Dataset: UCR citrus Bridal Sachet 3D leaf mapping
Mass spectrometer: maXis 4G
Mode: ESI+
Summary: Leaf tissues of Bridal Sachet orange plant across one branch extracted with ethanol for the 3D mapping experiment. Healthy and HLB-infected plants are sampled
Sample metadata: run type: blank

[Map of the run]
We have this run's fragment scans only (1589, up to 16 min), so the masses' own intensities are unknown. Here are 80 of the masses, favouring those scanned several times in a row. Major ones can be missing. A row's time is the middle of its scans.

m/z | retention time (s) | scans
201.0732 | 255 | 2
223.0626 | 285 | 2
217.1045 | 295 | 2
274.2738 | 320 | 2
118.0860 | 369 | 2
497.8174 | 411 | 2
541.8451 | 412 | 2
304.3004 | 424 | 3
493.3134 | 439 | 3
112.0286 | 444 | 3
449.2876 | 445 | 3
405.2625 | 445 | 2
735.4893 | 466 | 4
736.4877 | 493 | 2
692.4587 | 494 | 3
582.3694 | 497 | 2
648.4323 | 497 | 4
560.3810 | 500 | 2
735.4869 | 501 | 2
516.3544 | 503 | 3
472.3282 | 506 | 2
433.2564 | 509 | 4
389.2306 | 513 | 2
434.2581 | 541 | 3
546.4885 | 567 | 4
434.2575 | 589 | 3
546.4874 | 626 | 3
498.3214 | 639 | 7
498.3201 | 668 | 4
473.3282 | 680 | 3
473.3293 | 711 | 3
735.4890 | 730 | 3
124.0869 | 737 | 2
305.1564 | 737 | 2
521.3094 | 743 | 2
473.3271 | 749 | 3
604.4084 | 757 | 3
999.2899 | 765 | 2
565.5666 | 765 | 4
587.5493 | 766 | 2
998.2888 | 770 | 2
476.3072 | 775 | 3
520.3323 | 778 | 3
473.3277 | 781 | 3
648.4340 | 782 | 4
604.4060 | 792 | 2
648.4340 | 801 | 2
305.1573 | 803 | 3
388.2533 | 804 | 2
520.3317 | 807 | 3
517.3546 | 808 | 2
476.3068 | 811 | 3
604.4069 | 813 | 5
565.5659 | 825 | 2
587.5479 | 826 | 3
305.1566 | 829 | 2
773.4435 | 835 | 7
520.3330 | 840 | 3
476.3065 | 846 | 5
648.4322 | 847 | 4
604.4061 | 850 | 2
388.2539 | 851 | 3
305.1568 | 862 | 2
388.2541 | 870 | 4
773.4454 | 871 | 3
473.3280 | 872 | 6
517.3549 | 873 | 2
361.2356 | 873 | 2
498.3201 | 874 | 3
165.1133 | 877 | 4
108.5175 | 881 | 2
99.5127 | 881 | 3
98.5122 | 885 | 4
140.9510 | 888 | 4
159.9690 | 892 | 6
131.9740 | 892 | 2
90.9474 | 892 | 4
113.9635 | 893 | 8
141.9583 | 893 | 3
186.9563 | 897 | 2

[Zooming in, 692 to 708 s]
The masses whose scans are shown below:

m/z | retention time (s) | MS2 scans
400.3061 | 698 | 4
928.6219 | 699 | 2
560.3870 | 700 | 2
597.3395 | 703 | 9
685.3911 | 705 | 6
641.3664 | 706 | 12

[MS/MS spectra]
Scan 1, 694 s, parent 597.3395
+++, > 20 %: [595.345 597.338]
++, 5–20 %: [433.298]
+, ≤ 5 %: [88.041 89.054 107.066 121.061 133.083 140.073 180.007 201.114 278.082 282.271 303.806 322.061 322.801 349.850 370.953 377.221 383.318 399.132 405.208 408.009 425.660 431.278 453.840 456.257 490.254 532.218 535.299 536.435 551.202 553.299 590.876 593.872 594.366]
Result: Tentative composition C30H54KO9+. This ion alone may not settle the call.

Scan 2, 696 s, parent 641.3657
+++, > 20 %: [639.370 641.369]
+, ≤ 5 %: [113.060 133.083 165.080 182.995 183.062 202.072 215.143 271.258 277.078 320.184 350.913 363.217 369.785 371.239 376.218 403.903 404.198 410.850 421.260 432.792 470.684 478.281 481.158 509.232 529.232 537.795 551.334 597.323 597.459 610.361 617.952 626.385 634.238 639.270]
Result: The ion is C32H58KO10+. This ion alone may not settle the call.

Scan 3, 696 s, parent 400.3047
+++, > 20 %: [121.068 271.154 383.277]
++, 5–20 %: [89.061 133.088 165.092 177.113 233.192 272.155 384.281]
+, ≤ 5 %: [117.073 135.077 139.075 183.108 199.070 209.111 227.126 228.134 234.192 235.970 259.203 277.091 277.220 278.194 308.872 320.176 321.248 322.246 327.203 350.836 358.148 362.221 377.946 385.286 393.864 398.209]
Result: The ion is C22H42NO5+. A better scan would help confirm this. Estimated probability 0.93.
Peak assignments:
- m/z 271.154 C14H23O5+ (C8H19N lost)
- m/z 383.277 C22H39O5+ (NH3 lost)

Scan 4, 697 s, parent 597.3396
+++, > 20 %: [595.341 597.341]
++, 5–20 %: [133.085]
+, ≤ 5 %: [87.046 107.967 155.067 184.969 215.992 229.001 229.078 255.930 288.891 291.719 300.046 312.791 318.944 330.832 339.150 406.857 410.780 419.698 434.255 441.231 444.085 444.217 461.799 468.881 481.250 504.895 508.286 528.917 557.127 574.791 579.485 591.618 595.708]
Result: Tentative composition C30H54KO9+. This ion alone may not settle the call.

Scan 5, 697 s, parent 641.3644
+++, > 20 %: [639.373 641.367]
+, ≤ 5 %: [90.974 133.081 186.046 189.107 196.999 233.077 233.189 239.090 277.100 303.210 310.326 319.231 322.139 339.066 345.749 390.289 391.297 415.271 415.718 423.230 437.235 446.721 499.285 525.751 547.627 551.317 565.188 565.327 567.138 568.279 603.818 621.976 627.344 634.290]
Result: The ion is C32H58KO10+. This ion alone may not settle the call.

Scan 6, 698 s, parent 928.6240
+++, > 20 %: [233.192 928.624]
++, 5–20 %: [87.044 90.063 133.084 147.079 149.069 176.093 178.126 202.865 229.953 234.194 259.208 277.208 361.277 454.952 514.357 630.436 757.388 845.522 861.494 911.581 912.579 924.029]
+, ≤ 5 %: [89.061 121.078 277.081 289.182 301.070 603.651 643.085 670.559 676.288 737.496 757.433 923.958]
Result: Low-mass fragments fit 89.061 C4H9O2+, 87.044 C4H7O2+.

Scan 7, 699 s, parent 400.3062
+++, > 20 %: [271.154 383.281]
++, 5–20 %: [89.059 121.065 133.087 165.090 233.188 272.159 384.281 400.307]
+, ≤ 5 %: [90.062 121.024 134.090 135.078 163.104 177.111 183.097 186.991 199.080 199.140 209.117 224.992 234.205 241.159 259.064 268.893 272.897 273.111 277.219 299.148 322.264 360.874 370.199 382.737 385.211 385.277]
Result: Tentatively Triton X-45(n=4), CC(C)(C)CC(C)(C)c1ccc(OCCOCCOCCOCCO)cc1 (C22H38O5, [M+NH4]+). Estimated probability 0.65. Class: Benzene and substituted derivatives.
Peak assignments:
- m/z 121.065 C8H9O+
- m/z 209.117 C12H17O3+
- m/z 271.154 C14H23O5+ (C8H19N lost)
- m/z 383.281 C22H39O5+ (NH3 lost)
- m/z 400.307 precursor
Chance of each structure for C22H38O5 [M+NH4]+:
- 0.65 Triton X-45(n=4), CC(C)(C)CC(C)(C)c1ccc(OCCOCCOCCOCCO)cc1
- 0.03 CCCCCC(C)(C)c1ccc(OCCOCCOCCOCCO)cc1
- 0.32 something else

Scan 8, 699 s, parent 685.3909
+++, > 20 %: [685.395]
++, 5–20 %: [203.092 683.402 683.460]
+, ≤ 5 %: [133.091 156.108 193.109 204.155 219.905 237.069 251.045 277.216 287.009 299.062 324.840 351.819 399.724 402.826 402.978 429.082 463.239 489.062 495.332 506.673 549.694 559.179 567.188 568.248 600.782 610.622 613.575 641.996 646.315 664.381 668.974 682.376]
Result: Tentative composition C34H62KO11+. This ion alone may not settle the call.

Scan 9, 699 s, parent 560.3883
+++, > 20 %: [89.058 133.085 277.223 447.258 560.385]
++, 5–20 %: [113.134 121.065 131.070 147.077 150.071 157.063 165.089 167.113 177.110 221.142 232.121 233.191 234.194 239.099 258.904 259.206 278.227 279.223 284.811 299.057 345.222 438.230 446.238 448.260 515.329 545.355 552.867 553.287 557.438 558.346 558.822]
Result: Tentative composition C30H55O9+. The selected precursor is its M+1 isotope peak.

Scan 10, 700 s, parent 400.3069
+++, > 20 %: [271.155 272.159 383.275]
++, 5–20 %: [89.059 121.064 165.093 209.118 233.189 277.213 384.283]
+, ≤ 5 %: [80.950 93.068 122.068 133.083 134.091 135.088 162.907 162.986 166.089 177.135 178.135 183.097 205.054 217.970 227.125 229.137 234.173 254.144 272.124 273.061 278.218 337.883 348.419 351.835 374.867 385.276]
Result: Tentatively Triton X-45(n=4), CC(C)(C)CC(C)(C)c1ccc(OCCOCCOCCOCCO)cc1 (C22H38O5, [M+NH4]+). Estimated probability 0.66. Class: Benzene and substituted derivatives.
Peak assignments:
- m/z 121.064 C8H9O+
- m/z 209.118 C12H17O3+
- m/z 271.155 C14H23O5+ (C8H19N lost)
- m/z 383.275 C22H39O5+ (NH3 lost)
Chance of each structure for C22H38O5 [M+NH4]+:
- 0.66 Triton X-45(n=4), CC(C)(C)CC(C)(C)c1ccc(OCCOCCOCCOCCO)cc1
- 0.03 CCCCCC(C)(C)c1ccc(OCCOCCOCCOCCO)cc1
- 0.31 something else

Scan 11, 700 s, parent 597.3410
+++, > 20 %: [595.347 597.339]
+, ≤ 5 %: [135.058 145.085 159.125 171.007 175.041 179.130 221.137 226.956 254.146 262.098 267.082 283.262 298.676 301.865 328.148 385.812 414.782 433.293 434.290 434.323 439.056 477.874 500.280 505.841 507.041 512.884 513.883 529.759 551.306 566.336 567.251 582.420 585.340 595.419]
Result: The ion is C30H54KO9+. This ion alone may not settle the call.

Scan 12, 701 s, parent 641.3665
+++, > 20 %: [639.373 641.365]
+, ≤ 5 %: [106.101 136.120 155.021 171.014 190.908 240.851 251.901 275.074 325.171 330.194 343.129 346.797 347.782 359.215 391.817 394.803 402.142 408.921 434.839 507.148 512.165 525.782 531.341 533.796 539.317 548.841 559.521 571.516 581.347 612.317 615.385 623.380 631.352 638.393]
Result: The ion is C32H58KO10+. This ion alone may not settle the call.

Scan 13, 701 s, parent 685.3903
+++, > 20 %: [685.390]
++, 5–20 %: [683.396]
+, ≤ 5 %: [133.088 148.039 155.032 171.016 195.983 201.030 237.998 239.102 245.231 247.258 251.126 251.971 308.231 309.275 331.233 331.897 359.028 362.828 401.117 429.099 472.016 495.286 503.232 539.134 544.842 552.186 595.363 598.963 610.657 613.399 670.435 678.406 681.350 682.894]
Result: Tentative composition C34H62KO11+. This ion alone may not settle the call.

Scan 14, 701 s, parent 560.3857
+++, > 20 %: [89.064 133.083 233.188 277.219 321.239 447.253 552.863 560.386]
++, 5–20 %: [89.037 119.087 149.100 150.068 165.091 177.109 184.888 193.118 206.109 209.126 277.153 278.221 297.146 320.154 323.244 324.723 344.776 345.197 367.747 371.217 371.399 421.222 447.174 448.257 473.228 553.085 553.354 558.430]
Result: Tentative composition C30H55O9+. The selected precursor is its M+1 isotope peak.

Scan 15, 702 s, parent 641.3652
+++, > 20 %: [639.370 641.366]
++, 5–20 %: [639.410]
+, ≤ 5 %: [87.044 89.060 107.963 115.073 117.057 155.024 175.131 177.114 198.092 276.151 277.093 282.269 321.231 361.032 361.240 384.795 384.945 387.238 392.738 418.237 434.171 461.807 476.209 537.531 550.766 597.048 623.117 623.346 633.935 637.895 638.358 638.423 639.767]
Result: The ion is C32H58KO10+. This ion alone may not settle the call.

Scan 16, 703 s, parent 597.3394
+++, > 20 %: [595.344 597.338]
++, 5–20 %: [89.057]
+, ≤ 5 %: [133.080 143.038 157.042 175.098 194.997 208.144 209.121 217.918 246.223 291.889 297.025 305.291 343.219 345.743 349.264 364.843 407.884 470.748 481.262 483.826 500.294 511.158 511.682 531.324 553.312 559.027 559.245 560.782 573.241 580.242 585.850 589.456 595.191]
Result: The ion is C30H54KO9+. This ion alone may not settle the call.

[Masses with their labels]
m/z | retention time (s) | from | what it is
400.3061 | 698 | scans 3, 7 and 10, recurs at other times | tentatively Triton X-45(n=4), C22H38O5 [M+NH4]+, usually a lab contaminant (perhaps background, or a peak's tail)
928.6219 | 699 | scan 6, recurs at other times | no label (perhaps background, or a peak's tail)
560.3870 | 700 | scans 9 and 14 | perhaps an isotope peak of C30H55O9+
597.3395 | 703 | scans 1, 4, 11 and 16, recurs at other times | tentatively C30H54KO9+ (perhaps background, or a peak's tail)
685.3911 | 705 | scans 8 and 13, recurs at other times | tentatively C34H62KO11+ (perhaps background, or a peak's tail)
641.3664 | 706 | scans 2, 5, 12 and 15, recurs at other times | probably C32H58KO10+ (perhaps background, or a peak's tail)